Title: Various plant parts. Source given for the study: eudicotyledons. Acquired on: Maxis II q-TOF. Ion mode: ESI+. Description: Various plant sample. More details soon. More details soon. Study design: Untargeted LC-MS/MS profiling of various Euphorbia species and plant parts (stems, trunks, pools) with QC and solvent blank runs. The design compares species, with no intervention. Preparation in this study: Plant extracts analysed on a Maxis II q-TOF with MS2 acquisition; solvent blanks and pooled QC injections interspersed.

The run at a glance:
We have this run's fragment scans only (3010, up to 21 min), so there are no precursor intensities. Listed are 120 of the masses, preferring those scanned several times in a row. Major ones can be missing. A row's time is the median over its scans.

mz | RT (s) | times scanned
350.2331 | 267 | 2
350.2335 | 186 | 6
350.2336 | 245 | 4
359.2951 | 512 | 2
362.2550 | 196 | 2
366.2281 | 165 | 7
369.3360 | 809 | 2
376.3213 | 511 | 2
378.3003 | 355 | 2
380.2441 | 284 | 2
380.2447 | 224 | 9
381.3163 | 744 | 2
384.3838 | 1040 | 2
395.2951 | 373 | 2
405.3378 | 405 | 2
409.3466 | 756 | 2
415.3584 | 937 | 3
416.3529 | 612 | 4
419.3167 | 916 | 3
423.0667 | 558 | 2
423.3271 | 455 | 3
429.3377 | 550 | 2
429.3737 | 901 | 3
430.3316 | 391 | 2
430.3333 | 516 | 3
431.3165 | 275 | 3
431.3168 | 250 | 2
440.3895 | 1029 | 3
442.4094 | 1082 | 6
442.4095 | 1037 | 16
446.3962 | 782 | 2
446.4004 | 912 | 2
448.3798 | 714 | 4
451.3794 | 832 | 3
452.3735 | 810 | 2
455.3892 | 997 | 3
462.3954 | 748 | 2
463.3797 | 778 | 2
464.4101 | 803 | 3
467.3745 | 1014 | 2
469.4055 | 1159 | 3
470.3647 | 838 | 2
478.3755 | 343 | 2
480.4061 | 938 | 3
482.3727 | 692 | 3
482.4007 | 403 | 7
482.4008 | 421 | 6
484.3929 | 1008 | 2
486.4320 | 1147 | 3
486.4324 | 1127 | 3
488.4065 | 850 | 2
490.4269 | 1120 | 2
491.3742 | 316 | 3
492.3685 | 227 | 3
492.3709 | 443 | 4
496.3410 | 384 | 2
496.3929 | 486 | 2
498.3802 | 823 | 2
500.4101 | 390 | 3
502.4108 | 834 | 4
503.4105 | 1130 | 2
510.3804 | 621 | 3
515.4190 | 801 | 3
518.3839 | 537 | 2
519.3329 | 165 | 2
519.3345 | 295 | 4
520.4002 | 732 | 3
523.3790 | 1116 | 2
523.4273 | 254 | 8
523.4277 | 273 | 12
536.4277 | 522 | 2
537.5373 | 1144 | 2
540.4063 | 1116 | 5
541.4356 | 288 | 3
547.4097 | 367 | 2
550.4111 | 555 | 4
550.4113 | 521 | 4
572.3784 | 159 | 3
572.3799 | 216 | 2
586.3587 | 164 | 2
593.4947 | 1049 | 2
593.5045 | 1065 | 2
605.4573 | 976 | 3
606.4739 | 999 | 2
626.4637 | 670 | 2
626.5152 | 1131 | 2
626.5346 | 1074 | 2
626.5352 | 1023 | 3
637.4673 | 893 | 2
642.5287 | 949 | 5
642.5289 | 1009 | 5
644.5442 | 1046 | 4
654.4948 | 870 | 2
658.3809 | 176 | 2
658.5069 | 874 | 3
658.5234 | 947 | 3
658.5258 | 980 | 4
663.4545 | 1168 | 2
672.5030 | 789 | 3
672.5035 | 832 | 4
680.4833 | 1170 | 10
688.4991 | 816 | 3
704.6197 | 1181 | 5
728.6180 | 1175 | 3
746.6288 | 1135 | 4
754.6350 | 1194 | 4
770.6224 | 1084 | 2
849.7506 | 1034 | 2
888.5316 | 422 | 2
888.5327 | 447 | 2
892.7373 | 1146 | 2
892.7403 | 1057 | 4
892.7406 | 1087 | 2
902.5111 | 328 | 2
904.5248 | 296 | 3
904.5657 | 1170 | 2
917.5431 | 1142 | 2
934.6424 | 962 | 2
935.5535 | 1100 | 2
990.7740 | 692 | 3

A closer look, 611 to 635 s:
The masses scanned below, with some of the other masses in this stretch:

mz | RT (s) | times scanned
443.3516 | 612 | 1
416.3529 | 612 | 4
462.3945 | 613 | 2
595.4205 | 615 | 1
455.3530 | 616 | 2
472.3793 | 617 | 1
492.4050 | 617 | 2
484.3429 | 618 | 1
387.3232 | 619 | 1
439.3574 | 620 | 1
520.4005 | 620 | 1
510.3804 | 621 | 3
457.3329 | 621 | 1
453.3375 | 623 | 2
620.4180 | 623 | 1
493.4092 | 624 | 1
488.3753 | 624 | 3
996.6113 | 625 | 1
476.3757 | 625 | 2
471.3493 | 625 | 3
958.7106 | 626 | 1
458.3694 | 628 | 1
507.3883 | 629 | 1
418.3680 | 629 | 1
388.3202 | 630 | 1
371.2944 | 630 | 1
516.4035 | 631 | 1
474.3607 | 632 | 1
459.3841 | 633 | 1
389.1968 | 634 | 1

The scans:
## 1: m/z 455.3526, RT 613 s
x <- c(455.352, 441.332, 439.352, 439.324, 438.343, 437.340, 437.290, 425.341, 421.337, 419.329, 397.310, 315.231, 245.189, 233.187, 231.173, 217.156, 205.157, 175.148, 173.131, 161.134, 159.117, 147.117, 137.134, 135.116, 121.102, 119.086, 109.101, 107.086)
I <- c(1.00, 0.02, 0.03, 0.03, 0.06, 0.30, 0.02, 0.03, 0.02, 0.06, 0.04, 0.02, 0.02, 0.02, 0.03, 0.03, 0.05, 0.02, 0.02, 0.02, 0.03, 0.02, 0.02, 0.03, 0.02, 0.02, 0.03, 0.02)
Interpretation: Peaks explained: 437.340 C30H45O2+, 419.329 C30H43O+. The ion is C30H47O3+. (p = 1.00)

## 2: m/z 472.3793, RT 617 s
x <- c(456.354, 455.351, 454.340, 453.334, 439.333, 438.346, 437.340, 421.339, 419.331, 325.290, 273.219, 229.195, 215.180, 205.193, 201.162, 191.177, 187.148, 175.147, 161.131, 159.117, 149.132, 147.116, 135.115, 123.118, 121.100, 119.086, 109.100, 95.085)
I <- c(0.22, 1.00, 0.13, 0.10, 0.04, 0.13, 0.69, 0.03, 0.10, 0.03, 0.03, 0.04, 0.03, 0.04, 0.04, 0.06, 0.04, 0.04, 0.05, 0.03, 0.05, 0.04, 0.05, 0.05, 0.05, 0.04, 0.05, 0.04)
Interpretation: The ion is C30H50NO3+. This ion alone may not settle the call. (p = 0.92)

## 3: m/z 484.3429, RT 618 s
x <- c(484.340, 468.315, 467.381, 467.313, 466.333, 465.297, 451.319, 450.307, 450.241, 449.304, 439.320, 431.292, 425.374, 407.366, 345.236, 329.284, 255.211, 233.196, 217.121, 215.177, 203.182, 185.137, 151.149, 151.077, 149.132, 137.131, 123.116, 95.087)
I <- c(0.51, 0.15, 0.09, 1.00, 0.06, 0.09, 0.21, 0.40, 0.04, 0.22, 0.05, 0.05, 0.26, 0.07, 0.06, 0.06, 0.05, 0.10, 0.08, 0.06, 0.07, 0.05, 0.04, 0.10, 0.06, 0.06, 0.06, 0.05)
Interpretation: Neutral losses: H2O + NH3 to 449.304. Best ion formula, uncertain: C30H46NO4+.

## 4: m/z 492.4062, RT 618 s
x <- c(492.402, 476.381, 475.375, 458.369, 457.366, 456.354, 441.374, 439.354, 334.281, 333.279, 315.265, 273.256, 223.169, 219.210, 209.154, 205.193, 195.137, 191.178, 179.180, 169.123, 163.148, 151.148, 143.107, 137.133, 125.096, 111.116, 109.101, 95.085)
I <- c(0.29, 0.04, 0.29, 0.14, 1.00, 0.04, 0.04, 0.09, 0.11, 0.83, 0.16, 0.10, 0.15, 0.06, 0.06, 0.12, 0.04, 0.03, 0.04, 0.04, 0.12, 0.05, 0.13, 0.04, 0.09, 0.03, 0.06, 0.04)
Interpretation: Fragment formulas: 457.366 C30H49O3+, 333.279 C22H37O2+, 273.256 C20H33+, 223.169 C14H23O2+, 143.107 C8H15O2+, 125.096 C8H13O+. Ion C30H54NO4+, likely [M+NH4]+ of C30H50O4; structure open. (p = 0.98).
Possible structures for C30H50O4 [M+NH4]+ (probability): eichlerianic acid, C=C(C)C1CCC2(C)C(CCC3C(C4(C)CCC(C(C)(C)O)O4)CCC32C)C1(C)CCC(=O)O, p=0.27; other, p=0.73

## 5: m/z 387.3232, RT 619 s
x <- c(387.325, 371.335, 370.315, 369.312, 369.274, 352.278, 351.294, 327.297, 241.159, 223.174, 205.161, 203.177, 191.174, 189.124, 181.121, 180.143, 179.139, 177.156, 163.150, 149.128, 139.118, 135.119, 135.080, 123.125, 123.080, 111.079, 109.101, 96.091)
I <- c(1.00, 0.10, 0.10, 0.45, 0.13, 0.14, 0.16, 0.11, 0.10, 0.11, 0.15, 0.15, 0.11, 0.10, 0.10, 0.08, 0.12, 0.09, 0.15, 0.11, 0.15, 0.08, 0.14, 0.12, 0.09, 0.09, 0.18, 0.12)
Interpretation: Neutral losses: H2O to 369.312. Low-mass fragments fit 109.101 C8H13+.

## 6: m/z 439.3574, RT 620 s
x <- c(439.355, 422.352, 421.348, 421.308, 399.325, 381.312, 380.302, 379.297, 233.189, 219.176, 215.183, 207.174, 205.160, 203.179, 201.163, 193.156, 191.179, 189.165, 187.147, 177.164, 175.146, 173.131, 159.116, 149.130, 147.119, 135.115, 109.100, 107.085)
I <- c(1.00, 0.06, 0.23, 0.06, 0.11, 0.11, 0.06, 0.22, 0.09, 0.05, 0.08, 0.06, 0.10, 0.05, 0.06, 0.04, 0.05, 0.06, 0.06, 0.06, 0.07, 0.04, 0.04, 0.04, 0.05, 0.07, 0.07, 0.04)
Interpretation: Neutral losses: H2O to 421.348. The ion is C30H47O2+.

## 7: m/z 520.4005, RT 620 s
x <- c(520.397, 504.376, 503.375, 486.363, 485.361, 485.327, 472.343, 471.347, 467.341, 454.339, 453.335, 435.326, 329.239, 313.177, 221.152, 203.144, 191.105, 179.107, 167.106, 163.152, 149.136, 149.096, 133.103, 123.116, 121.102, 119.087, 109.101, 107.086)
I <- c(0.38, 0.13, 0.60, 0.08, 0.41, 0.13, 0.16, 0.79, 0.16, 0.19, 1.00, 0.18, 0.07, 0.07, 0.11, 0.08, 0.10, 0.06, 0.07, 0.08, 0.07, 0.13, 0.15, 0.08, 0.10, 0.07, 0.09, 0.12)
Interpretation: The ion is C31H54NO5+. (p = 0.97)

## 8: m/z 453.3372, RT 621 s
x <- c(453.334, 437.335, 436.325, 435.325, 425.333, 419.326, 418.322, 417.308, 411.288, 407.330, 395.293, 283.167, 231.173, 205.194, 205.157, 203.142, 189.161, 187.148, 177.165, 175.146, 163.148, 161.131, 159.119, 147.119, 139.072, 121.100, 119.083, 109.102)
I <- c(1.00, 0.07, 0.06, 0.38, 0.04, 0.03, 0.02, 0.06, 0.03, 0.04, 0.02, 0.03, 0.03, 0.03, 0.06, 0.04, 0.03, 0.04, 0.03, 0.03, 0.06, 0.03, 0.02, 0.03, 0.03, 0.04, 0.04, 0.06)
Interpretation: The ion is C30H45O3+. (p = 1.00)

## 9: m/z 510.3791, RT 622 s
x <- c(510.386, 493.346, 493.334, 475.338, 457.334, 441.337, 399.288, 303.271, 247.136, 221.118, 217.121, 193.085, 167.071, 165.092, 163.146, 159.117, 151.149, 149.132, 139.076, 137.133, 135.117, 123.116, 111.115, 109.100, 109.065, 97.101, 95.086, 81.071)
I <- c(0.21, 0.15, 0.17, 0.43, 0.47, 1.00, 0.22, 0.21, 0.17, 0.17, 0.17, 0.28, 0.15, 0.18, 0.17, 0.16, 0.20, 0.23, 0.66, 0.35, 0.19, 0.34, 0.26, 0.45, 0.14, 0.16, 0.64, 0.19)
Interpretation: Ion C29H52NO6+, likely [M+NH4]+ of C29H48O6; structure open. (p = 0.94)

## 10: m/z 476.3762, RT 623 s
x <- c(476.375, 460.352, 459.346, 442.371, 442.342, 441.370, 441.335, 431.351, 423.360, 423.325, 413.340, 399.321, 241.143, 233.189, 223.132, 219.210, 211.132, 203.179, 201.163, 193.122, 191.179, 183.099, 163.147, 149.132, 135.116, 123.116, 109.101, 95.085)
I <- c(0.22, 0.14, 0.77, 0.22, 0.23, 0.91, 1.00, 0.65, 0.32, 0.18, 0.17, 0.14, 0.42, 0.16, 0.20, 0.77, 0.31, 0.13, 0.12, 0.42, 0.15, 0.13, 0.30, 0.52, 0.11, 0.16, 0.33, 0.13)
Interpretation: Ion C29H50NO4+, likely [M+NH4]+ of C29H46O4; structure open. (p = 0.91)

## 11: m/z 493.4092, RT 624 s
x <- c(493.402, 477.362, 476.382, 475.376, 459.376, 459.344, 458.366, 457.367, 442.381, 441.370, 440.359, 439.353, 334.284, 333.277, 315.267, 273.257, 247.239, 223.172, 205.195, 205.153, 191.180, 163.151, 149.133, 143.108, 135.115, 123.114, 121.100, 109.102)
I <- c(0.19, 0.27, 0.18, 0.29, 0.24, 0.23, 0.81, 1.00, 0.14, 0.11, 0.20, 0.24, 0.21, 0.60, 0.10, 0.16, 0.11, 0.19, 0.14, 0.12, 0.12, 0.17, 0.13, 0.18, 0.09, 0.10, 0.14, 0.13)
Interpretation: Neutral losses: NH3 to 476.382. Best ion formula, uncertain: C30H54NO4+. The selected precursor is its M+1 isotope peak.

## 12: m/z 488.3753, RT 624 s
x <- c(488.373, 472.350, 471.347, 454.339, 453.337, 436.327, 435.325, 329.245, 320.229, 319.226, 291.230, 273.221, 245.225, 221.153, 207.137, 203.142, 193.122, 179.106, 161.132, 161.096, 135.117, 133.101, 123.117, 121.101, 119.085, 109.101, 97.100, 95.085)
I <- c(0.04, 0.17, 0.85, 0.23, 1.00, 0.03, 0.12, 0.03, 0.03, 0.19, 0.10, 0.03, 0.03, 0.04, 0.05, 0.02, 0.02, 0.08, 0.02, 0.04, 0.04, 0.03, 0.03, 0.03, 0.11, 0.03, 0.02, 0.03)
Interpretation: Ion C30H50NO4+, likely [M+NH4]+ of C30H46O4; structure open. (p = 0.97)

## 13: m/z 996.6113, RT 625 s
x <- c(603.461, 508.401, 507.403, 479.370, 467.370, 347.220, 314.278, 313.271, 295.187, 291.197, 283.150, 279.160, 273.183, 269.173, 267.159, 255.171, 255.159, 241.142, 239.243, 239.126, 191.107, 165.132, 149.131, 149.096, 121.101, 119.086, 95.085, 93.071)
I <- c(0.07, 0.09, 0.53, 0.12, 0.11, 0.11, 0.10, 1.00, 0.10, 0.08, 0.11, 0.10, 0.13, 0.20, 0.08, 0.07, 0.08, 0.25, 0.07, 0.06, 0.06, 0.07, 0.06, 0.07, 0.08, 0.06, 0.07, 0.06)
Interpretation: Low-mass fragments fit 149.096 C10H13O+, 119.086 C9H11+, 95.085 C7H11+.

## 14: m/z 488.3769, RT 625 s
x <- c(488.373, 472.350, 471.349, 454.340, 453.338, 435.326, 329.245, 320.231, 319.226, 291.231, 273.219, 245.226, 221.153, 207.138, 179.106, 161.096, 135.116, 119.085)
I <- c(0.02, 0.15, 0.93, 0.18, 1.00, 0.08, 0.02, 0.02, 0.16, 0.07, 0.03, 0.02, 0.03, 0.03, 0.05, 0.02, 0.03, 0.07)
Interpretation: Ion C30H50NO4+, likely [M+NH4]+ of C30H46O4; structure open. (p = 0.97)

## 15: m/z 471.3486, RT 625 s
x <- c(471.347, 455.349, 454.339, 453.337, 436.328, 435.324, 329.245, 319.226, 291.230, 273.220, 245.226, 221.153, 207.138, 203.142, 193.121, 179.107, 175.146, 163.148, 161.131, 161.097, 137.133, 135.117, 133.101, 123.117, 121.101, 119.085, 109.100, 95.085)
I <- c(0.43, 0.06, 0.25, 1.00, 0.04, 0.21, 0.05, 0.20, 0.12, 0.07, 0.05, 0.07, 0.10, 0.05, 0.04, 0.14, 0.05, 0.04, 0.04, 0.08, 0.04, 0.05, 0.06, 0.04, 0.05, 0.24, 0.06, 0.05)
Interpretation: Fragments: 453.337 C30H45O3+, 119.085 C9H11+. The ion is C30H47O4+. (p = 1.00)

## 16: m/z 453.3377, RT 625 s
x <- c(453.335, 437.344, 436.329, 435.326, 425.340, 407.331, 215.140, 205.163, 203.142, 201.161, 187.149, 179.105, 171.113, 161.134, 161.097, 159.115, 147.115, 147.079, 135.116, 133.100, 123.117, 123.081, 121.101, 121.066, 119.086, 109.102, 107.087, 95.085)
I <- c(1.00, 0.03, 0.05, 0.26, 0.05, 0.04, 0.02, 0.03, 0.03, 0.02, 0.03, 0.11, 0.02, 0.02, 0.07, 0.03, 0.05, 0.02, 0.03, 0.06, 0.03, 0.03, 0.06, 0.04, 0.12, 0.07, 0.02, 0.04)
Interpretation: The ion is C30H45O3+. (p = 1.00)

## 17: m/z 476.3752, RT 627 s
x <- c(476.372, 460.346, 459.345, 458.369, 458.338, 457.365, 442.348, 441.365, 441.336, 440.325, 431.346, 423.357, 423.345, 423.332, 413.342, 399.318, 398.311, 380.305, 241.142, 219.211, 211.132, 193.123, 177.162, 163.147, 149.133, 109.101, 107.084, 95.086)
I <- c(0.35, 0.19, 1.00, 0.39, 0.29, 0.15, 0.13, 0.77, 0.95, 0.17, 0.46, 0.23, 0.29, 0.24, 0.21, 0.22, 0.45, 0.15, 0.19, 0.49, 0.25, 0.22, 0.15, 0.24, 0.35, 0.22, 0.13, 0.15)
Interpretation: Fragments: 459.345 C29H47O4+, 441.336 C29H45O3+, 423.345 C26H47O4+, 219.211 C16H27+. The ion is C29H50NO4+. (p = 0.96)

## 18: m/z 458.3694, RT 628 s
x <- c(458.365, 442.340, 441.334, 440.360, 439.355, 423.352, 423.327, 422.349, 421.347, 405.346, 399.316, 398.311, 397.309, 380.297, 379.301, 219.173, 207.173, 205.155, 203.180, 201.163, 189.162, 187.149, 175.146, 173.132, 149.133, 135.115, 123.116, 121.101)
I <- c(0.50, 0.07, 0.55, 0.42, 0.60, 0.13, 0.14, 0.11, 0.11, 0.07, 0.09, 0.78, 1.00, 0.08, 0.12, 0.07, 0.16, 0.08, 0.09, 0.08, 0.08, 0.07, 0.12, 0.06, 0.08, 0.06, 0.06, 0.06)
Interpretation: Neutral losses: H2O to 440.360, 2 H2O to 422.349. Best ion formula, uncertain: C30H49O3+. The selected precursor is its M+1 isotope peak. (p = 0.65)

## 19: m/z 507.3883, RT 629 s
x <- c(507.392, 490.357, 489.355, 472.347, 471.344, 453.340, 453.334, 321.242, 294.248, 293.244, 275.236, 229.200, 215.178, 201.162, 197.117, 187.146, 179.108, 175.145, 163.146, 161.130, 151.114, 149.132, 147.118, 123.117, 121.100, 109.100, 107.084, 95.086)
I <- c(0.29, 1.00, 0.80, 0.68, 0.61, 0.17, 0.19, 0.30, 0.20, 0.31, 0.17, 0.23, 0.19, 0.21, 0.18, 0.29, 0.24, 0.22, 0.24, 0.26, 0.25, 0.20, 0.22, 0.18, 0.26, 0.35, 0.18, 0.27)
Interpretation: Best ion formula, uncertain: C30H52NO5+. The selected precursor is its M+1 isotope peak.

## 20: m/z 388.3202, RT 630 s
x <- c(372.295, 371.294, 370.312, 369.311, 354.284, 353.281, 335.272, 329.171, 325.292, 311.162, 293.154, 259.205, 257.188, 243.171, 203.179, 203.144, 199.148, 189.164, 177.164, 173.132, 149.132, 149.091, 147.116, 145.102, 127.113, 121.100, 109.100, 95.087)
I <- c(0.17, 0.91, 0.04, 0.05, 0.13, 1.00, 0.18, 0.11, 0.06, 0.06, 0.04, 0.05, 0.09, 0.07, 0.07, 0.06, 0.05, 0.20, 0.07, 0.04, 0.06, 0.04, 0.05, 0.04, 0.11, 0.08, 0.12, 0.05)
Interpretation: Neutral losses: NH3 to 371.294, H2O + NH3 to 353.281. Fragment formulas: 371.294 C25H39O2+, 335.272 C25H35+, 189.164 C14H21+. The ion is C25H42NO2+.

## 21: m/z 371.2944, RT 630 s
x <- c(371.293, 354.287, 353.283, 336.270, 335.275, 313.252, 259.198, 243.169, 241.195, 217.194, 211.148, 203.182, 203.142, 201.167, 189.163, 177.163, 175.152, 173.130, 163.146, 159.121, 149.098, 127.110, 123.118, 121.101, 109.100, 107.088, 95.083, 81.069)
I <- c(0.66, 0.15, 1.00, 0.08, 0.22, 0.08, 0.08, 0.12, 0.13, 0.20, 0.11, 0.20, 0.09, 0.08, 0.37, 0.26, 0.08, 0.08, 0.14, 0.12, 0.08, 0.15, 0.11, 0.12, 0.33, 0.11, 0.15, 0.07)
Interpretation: The ion is C25H39O2+. (p = 0.99)

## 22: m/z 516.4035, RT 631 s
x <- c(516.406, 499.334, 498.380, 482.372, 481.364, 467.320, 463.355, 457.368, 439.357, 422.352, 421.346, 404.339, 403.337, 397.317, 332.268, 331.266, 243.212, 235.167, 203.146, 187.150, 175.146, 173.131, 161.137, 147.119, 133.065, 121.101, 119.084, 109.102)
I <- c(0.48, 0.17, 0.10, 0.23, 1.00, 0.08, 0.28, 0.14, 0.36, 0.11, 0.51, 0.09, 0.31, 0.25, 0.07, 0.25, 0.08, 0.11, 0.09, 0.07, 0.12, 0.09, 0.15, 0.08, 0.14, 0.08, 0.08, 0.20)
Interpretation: Neutral losses: H2O + NH3 to 481.364. Low-mass fragments fit 109.102 C8H13+.

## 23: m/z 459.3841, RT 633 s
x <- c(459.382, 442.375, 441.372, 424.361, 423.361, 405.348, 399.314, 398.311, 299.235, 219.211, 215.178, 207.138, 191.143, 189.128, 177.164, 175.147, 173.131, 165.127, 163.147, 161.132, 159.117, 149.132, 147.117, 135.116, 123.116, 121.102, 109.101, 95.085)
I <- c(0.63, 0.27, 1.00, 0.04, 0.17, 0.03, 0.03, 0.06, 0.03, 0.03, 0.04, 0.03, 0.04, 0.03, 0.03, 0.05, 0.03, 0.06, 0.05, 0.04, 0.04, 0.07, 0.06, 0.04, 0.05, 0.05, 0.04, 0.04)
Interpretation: The ion is C30H51O3+. (p = 1.00)

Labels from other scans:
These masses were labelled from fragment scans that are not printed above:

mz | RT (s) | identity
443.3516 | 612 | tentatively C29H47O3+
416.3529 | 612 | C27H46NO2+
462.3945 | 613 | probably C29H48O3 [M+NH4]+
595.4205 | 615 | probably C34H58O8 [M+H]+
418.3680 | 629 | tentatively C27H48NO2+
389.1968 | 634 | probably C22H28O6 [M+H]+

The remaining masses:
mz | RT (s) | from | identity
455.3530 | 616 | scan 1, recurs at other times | C30H47O3+ (perhaps background, or a peak's tail)
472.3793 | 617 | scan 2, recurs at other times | probably C30H50NO3+ (perhaps background, or a peak's tail)
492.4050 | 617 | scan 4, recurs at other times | probably C30H50O4 [M+NH4]+ (perhaps background, or a peak's tail)
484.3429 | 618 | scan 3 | tentatively C30H46NO4+
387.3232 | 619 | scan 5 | unlabelled
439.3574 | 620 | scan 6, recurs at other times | probably C30H47O2+ (perhaps background, or a peak's tail)
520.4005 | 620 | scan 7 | C31H54NO5+
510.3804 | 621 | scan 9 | probably C29H48O6 [M+NH4]+
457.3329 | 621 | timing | probably [M+H-2H2O]+ of the molecule that gives 510.3804 (C29H48O6)
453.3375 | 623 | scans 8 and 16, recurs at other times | C30H45O3+ (perhaps background, or a peak's tail)
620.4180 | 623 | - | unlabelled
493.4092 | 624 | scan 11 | perhaps an isotope peak of C30H54NO4+
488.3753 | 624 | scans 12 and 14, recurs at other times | probably C30H46O4 [M+NH4]+ (perhaps background, or a peak's tail)
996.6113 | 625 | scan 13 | unlabelled
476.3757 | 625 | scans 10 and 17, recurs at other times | probably C29H46O4 [M+NH4]+ (perhaps background, or a peak's tail)
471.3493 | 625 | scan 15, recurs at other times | C30H47O4+ (perhaps background, or a peak's tail)
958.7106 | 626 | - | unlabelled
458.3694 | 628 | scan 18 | perhaps an isotope peak of C30H49O3+
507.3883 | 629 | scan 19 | perhaps an isotope peak of C30H52NO5+
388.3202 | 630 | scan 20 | probably C25H42NO2+
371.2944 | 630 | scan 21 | C25H39O2+
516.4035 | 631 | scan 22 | unlabelled
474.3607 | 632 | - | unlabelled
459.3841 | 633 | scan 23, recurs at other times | C30H51O3+ (perhaps background, or a peak's tail)

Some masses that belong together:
- At 621 s, 2 masses probably come from one molecule, C29H48O6: 510.3804 [M+NH4]+ and 457.3329 [M+H-2H2O]+.